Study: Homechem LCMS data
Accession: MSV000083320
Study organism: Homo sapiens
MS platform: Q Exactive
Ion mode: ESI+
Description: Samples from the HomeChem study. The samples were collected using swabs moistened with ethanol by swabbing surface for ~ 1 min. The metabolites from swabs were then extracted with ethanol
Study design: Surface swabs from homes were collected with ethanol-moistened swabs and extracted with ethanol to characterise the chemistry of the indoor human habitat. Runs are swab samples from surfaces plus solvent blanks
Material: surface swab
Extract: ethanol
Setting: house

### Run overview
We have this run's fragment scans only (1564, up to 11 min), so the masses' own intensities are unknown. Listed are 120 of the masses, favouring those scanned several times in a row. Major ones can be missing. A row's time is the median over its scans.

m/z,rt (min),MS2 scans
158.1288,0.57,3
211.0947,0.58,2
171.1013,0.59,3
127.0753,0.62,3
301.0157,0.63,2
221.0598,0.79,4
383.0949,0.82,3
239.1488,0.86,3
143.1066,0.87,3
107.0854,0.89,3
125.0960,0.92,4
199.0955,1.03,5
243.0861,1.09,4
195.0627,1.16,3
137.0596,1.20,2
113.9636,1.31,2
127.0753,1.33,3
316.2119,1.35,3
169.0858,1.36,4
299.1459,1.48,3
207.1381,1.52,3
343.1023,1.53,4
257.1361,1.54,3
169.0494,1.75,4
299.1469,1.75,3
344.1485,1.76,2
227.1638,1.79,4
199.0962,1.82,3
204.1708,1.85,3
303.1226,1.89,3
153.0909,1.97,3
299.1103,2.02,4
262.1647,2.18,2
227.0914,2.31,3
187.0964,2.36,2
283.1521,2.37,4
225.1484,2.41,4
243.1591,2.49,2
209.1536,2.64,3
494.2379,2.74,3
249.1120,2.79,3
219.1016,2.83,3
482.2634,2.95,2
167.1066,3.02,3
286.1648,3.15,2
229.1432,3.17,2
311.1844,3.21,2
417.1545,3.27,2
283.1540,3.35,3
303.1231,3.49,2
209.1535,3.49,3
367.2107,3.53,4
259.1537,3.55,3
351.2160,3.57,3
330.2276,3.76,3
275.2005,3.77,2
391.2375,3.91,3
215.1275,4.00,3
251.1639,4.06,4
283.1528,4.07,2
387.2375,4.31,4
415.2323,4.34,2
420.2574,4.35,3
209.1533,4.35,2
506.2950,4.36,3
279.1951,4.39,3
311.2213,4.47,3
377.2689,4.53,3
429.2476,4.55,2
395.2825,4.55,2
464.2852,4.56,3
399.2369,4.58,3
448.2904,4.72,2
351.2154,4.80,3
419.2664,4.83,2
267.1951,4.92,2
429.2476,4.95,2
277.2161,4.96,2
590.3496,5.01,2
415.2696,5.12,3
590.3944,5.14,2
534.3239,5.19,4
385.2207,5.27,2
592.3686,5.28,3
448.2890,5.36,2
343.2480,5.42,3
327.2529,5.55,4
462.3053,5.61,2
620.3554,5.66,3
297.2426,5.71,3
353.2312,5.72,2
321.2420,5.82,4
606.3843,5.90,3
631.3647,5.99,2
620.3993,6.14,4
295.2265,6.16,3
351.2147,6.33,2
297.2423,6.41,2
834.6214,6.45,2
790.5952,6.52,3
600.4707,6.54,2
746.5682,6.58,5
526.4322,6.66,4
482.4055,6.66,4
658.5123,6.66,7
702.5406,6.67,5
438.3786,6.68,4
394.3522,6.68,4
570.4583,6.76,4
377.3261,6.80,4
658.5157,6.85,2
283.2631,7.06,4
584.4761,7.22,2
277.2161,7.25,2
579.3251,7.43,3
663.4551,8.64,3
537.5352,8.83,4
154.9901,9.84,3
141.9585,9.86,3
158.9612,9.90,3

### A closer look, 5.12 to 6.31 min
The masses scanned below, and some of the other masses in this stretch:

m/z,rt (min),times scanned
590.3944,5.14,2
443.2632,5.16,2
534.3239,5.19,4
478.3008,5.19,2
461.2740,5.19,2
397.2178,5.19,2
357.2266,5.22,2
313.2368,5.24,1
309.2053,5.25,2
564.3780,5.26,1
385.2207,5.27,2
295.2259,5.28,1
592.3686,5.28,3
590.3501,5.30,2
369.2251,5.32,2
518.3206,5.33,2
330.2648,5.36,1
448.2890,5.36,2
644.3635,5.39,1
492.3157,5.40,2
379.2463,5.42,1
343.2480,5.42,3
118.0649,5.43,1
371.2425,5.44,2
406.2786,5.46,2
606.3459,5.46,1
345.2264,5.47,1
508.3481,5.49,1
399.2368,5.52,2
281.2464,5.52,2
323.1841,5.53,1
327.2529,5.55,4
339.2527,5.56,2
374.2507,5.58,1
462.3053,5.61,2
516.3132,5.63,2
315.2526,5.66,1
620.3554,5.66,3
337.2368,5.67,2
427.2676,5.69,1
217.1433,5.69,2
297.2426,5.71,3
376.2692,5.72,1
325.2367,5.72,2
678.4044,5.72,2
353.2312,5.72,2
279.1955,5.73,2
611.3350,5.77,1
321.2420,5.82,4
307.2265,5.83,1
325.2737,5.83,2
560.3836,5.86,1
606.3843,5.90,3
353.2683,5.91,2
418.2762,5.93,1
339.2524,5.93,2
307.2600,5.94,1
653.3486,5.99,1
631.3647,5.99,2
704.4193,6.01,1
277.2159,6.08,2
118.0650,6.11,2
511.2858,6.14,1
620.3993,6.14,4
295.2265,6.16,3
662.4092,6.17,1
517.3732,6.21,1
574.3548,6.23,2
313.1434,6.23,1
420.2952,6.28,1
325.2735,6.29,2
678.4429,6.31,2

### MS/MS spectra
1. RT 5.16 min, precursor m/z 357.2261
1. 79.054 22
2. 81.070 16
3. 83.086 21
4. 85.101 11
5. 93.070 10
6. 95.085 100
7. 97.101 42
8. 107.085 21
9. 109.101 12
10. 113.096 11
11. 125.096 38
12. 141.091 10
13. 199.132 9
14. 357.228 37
Likely formula C19H32O6 ([M+H]+, ion C19H33O6+).
Peaks: 79.054 C6H7+ | 81.070 C6H9+ | 83.086 C6H11+ | 85.101 C6H13+ | 93.070 C7H9+ | 95.085 C7H11+ | 97.101 C7H13+ | 107.085 C8H11+ | 109.101 C8H13+ | 113.096 C7H13O+ | 141.091 C8H13O2+ | 199.132 C11H19O3+ (loss of C8H14O3) | 357.228 precursor

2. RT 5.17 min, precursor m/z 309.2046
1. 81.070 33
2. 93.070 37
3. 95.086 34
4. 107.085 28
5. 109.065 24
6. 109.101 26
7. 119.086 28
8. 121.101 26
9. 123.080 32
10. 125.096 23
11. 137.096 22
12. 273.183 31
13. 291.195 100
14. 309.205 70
Tentatively the lipid FA 18:4;O2 (C18H28O4, [M+H]+).
Peaks: 81.070 C6H9+ | 93.070 C7H9+ | 95.086 C7H11+ | 107.085 C8H11+ | 109.065 C7H9O+ | 109.101 C8H13+ | 119.086 C9H11+ (loss of C9H18O4) | 137.096 C9H13O+ (loss of C9H16O3) | 291.195 C18H27O3+ (loss of H2O) | 309.205 precursor

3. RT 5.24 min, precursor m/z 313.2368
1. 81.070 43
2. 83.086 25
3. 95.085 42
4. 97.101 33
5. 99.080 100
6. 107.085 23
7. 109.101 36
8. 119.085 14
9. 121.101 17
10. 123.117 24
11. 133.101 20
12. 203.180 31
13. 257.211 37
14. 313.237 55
Ion formula C18H33O4+; adduct and structure open.
Peaks: 81.070 C6H9+ | 83.086 C6H11+ | 95.085 C7H11+ | 97.101 C7H13+ | 99.080 C6H11O+ | 107.085 C8H11+ | 109.101 C8H13+ | 119.085 C9H11+ | 123.117 C9H15+ (loss of C9H18O4) | 133.101 C10H13+ | 203.180 C15H23+ | 257.211 C15H29O3+ (loss of C3H4O) | 313.237 precursor

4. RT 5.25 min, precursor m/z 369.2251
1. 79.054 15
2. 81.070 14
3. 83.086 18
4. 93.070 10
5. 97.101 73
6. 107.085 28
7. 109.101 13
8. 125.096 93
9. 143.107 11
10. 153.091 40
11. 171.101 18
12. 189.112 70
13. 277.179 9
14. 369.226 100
Ion formula C20H33O6+; adduct and structure open.
Peaks: 79.054 C6H7+ | 81.070 C6H9+ | 83.086 C6H11+ | 93.070 C7H9+ | 97.101 C7H13+ | 107.085 C8H11+ | 109.101 C8H13+ | 143.107 C8H15O2+ | 153.091 C9H13O2+ | 171.101 C9H15O3+ (loss of C11H18O3) | 189.112 C9H17O4+ (loss of C11H16O2) | 277.179 C17H25O3+ (loss of C3H8O3) | 369.226 precursor

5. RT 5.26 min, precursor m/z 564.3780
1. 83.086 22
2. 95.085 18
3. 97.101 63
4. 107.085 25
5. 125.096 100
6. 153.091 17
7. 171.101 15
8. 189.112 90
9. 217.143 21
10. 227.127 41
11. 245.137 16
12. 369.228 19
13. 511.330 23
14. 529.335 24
Small ions: 171.101 C9H15O3+, 107.085 C8H11+, 97.101 C7H13+, 95.085 C7H11+, 83.086 C6H11+. Formula: undetermined. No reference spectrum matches.

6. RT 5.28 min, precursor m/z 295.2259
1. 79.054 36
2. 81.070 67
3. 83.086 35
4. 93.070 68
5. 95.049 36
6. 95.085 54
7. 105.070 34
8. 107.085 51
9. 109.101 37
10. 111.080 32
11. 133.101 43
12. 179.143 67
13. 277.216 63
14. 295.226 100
Likely formula C18H30O3 ([M+H]+, ion C18H31O3+).
Peaks: 79.054 C6H7+ | 81.070 C6H9+ | 83.086 C6H11+ | 93.070 C7H9+ | 95.049 C6H7O+ | 95.085 C7H11+ | 105.070 C8H9+ (loss of C10H22O3) | 107.085 C8H11+ (loss of C10H20O3) | 109.101 C8H13+ (loss of C10H18O3) | 111.080 C7H11O+ (loss of C11H20O2) | 133.101 C10H13+ (loss of C8H18O3) | 179.143 C12H19O+ (loss of C6H12O2) | 277.216 C18H29O2+ (loss of H2O) | 295.226 precursor

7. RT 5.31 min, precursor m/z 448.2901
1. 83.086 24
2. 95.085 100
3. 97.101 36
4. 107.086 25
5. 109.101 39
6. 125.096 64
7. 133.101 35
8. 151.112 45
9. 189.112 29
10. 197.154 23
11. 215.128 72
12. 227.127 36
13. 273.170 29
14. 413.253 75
Tentative composition C22H42NO8+.
Peaks: 83.086 C6H11+ | 95.085 C7H11+ | 97.101 C7H13+ | 107.086 C8H11+ | 109.101 C8H13+ | 133.101 C10H13+ | 151.112 C10H15O+ | 189.112 C9H17O4+ | 197.154 C12H21O2+ | 215.128 C11H19O4+ | 227.127 C12H19O4+ | 273.170 C14H25O5+ (loss of C8H17NO3) | 413.253 C22H37O7+ (loss of H2O + NH3)

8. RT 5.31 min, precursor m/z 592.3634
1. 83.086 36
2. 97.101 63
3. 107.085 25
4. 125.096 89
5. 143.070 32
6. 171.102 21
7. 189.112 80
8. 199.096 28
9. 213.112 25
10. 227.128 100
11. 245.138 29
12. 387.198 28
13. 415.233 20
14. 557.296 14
Small ions: 171.102 C9H15O3+, 143.070 C7H11O3+, 107.085 C8H11+, 97.101 C7H13+, 83.086 C6H11+. Formula: undetermined. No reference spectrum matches.

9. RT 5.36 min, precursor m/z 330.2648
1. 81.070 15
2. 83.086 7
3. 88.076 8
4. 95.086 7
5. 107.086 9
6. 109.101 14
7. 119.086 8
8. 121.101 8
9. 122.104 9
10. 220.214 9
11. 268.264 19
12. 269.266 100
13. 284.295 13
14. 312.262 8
Tentative composition C18H36NO4+. This scan alone may not settle the call. Much of the strong signal is not assigned to this ion.

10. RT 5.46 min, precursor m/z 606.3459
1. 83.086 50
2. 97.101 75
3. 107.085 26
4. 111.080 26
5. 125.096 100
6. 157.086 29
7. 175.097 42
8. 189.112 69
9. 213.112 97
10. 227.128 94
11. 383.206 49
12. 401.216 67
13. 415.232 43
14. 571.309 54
Tentative composition C29H52NO12+.
Peaks: 83.086 C6H11+ | 97.101 C7H13+ | 107.085 C8H11+ | 111.080 C7H11O+ | 157.086 C8H13O3+ | 175.097 C8H15O4+ | 189.112 C9H17O4+ | 213.112 C11H17O4+ | 227.128 C12H19O4+ | 383.206 C20H31O7+ | 401.216 C20H33O8+ | 415.232 C21H35O8+ (loss of C8H17NO4)

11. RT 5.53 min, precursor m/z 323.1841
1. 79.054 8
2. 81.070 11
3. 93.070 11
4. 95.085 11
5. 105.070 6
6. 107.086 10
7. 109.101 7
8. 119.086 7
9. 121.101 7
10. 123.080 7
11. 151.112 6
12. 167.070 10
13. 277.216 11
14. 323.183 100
Small ions: 151.112 C10H15O+, 119.086 C9H11+, 109.101 C8H13+, 107.086 C8H11+, 105.070 C8H9+, 95.085 C7H11+, 93.070 C7H9+, 81.070 C6H9+, 79.054 C6H7+. Formula: undetermined. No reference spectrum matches.

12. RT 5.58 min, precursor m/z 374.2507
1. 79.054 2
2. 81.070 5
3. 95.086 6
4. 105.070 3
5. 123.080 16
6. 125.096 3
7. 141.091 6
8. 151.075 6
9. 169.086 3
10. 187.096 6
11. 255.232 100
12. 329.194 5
Small ions: 141.091 C8H13O2+, 95.086 C7H11+. Tentative formulas, best first: C17H37NNaO6+, score 0.20. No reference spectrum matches.

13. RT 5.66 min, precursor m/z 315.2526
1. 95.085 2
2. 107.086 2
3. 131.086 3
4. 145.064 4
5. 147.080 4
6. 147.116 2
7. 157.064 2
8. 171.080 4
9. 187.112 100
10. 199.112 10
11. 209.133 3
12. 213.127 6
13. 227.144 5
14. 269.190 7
Tentative composition C18H35O4+. Another ion of the same compound would help confirm this. Much of the strong signal is not assigned to this ion.

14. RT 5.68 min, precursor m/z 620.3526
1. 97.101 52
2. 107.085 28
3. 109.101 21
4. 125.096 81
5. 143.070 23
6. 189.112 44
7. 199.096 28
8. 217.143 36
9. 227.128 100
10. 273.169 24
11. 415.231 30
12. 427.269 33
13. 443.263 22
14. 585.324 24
Small ions: 143.070 C7H11O3+, 109.101 C8H13+, 107.085 C8H11+, 97.101 C7H13+. Tentative formulas, best first: C32H50N3O9+, score 0.11. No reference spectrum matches.

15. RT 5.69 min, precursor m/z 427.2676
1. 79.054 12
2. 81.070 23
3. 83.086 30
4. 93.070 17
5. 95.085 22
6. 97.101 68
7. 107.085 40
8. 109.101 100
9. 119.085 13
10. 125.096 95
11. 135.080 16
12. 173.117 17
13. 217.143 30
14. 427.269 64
Small ions: 173.117 C9H17O3+, 119.085 C9H11+, 109.101 C8H13+, 107.085 C8H11+, 97.101 C7H13+, 95.085 C7H11+, 93.070 C7H9+, 83.086 C6H11+, 81.070 C6H9+, 79.054 C6H7+. Tentative formulas, best first: C23H39O7+, score 0.45. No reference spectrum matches. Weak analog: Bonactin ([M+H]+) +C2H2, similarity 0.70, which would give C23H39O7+.

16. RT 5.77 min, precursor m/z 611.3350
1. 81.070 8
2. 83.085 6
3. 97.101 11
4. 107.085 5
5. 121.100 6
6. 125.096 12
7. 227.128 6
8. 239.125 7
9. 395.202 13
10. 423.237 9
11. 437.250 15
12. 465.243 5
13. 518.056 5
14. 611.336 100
Small ions: 107.085 C8H11+, 97.101 C7H13+, 83.085 C6H11+, 81.070 C6H9+. Formula: undetermined. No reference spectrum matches.

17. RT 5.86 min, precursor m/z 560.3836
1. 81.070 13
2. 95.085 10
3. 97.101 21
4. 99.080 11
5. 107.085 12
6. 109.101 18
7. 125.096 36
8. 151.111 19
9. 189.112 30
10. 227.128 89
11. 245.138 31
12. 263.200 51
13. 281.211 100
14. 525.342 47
Small ions: 151.111 C10H15O+, 109.101 C8H13+, 107.085 C8H11+, 99.080 C6H11O+, 97.101 C7H13+, 95.085 C7H11+, 81.070 C6H9+. Formula: undetermined. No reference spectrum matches.

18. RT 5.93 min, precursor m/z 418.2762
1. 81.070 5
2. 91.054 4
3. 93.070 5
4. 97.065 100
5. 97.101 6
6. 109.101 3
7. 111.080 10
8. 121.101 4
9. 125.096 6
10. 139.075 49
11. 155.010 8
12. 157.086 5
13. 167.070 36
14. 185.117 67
Small ions: 111.080 C7H11O+, 97.101 C7H13+, 97.065 C6H9O+, 93.070 C7H9+. Formula: undetermined. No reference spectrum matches.

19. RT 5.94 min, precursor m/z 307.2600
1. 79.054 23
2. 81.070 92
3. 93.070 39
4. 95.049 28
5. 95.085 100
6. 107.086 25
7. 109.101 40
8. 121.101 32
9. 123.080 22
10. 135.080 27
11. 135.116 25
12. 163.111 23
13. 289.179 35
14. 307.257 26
Small ions: 107.086 C8H11+, 95.085 C7H11+, 95.049 C6H7O+, 93.070 C7H9+, 81.070 C6H9+, 79.054 C6H7+. Formula: undetermined. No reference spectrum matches.

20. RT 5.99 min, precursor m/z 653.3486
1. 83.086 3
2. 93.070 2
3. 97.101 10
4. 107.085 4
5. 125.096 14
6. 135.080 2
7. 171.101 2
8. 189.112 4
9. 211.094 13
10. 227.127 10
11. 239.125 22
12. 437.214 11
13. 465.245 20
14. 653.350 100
Tentative composition C32H54NaO12+.
Possible structures for C32H54O12 [M+Na]+ (probability): CCOC(=O)CCCCCCCC(=O)OCC(COC(=O)CCCCCCCC(=O)O)OC(=O)CCCCCCCC(=O)O (in silico) 0.11 | other 0.89
Peaks: 83.086 C6H11+ | 93.070 C7H9+ | 97.101 C7H13+ | 107.085 C8H11+ | 171.101 C9H15O3+ | 189.112 C9H17O4+ | 211.094 C9H16NaO4+ | 227.127 C12H19O4+ | 239.125 C11H20NaO4+ | 437.214 C21H34NaO8+ | 465.245 C23H38NaO8+ (loss of C9H16O4) | 653.350 precursor

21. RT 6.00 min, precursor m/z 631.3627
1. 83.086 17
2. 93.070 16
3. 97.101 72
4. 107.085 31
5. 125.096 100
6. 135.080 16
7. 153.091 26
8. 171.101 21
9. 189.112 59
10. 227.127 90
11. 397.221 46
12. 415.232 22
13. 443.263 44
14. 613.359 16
Small ions: 171.101 C9H15O3+, 107.085 C8H11+, 97.101 C7H13+, 93.070 C7H9+, 83.086 C6H11+. Formula: undetermined. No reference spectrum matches.

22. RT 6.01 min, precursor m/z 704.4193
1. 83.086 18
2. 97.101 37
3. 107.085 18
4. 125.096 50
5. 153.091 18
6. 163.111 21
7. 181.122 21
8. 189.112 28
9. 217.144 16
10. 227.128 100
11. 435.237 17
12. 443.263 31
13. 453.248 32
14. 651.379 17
Small ions: 163.111 C11H15O+, 153.091 C9H13O2+, 107.085 C8H11+, 97.101 C7H13+, 83.086 C6H11+. Formula: undetermined. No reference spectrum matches.

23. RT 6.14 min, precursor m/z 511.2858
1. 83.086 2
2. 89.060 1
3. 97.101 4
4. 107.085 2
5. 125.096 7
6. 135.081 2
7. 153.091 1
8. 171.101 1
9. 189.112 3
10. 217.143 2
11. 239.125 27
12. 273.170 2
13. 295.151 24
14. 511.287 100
Likely formula C25H44O9 ([M+Na]+, ion C25H44NaO9+). Another ion of the same compound would help confirm this.
Peaks: 83.086 C6H11+ | 89.060 C4H9O2+ | 97.101 C7H13+ | 107.085 C8H11+ | 153.091 C9H13O2+ | 171.101 C9H15O3+ | 189.112 C9H17O4+ | 217.143 C11H21O4+ | 239.125 C11H20NaO4+ | 273.170 C14H25O5+ | 295.151 C14H24NaO5+ | 511.287 precursor

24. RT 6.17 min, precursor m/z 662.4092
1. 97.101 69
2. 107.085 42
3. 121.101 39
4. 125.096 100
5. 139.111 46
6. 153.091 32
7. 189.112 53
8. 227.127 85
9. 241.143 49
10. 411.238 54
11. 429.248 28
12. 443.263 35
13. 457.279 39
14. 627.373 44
Tentative composition C33H60NO12+.
Peaks: 97.101 C7H13+ | 107.085 C8H11+ | 139.111 C9H15O+ | 153.091 C9H13O2+ | 189.112 C9H17O4+ | 227.127 C12H19O4+ | 241.143 C13H21O4+ | 411.238 C22H35O7+ | 429.248 C22H37O8+ | 443.263 C23H39O8+ | 457.279 C24H41O8+ | 627.373 C33H55O11+ (loss of H2O + NH3)

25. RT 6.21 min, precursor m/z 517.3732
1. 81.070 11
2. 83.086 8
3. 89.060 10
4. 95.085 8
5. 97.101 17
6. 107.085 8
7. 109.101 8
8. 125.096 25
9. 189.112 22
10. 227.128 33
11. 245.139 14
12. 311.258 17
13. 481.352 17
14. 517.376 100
Tentative composition C28H53O8+.
Peaks: 81.070 C6H9+ | 83.086 C6H11+ | 95.085 C7H11+ | 97.101 C7H13+ | 107.085 C8H11+ | 109.101 C8H13+ | 189.112 C9H17O4+ | 227.128 C12H19O4+ | 245.139 C12H21O5+ | 311.258 C19H35O3+ | 481.352 C28H49O6+ (loss of 2 H2O) | 517.376 precursor

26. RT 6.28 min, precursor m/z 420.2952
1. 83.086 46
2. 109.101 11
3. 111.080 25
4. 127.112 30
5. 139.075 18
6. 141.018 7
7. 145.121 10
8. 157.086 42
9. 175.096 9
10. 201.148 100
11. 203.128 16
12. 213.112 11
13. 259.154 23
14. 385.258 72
Ion formula C21H42NO7+; adduct and structure open. Likely class: Glycerolipids.
Peaks: 83.086 C6H11+ | 109.101 C8H13+ | 111.080 C7H11O+ | 127.112 C8H15O+ | 139.075 C8H11O2+ | 141.018 C6H5O4+ | 157.086 C8H13O3+ | 175.096 C8H15O4+ | 201.148 C11H21O3+ | 203.128 C10H19O4+ | 213.112 C11H17O4+ | 259.154 C13H23O5+ (loss of C8H19NO2) | 385.258 C21H37O6+ (loss of H2O + NH3)

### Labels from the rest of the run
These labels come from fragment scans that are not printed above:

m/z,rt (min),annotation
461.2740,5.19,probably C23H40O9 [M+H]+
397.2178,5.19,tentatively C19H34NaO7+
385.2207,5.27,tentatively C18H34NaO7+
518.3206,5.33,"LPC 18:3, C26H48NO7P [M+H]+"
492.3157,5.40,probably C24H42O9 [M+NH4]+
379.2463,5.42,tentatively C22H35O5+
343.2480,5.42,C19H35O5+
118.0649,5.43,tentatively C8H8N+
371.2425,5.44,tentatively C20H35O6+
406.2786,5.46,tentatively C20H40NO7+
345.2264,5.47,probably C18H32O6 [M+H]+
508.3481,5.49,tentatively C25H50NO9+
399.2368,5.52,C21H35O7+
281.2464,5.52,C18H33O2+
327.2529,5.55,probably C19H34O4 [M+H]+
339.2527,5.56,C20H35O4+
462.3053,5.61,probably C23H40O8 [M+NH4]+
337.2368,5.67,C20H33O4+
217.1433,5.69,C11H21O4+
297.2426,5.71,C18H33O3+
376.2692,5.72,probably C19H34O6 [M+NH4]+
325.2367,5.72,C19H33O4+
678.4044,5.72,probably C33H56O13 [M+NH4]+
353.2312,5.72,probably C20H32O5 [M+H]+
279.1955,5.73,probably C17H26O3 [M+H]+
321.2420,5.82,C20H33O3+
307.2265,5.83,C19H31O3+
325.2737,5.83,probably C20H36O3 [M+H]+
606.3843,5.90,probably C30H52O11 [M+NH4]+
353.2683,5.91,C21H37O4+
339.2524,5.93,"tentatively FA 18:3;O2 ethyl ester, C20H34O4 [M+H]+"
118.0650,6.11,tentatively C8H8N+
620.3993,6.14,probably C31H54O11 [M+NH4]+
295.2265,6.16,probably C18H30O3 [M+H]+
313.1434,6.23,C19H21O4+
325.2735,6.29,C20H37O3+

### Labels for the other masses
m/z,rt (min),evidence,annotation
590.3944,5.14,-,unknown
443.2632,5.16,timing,probably [M+H-H2O]+ of the molecule that gives 461.2740 (C23H40O9)
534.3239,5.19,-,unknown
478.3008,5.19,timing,probably [M+NH4]+ of the molecule that gives 461.2740 (C23H40O9)
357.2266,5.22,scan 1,probably C19H32O6 [M+H]+
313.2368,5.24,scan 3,C18H33O4+
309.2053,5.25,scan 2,"tentatively FA 18:4;O2, C18H28O4 [M+H]+"
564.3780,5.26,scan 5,unknown
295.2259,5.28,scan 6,probably C18H30O3 [M+H]+
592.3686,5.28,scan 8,unknown
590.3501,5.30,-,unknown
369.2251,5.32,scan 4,C20H33O6+
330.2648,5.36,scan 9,tentatively C18H36NO4+ (the spectrum may be mixed)
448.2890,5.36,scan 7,tentatively C22H42NO8+
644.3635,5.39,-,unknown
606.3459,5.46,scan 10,tentatively C29H52NO12+
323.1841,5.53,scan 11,unknown
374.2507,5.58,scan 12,unknown
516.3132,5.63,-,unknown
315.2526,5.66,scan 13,tentatively C18H35O4+ (the spectrum may be mixed)
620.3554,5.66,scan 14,unknown
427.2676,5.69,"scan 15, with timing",probably [M+H-H2O]+ of the molecule that gives 462.3053 (C23H40O8)
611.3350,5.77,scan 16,unknown
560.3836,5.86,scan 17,unknown
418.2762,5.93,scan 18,unknown
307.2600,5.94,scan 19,unknown
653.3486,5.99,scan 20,tentatively C32H54NaO12+
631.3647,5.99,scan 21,unknown
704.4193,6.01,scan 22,unknown
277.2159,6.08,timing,probably [M+H-H2O]+ of the molecule that gives 295.2265 (C18H30O3)
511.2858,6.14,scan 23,probably C25H44O9 [M+Na]+
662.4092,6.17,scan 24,tentatively C33H60NO12+
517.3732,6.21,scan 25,tentatively C28H53O8+
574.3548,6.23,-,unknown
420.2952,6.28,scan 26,C21H42NO7+
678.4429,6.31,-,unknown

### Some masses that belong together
- At 5.19 min, 3 masses probably come from one molecule, C23H40O9: 461.2740 [M+H]+, 478.3008 [M+NH4]+ and 443.2632 [M+H-H2O]+.
- At 5.61 min, 2 masses probably come from one molecule, C23H40O8: 462.3053 [M+NH4]+ and 427.2676 [M+H-H2O]+.
- At 6.16 min, 2 masses probably come from one molecule, C18H30O3: 295.2265 [M+H]+ and 277.2159 [M+H-H2O]+.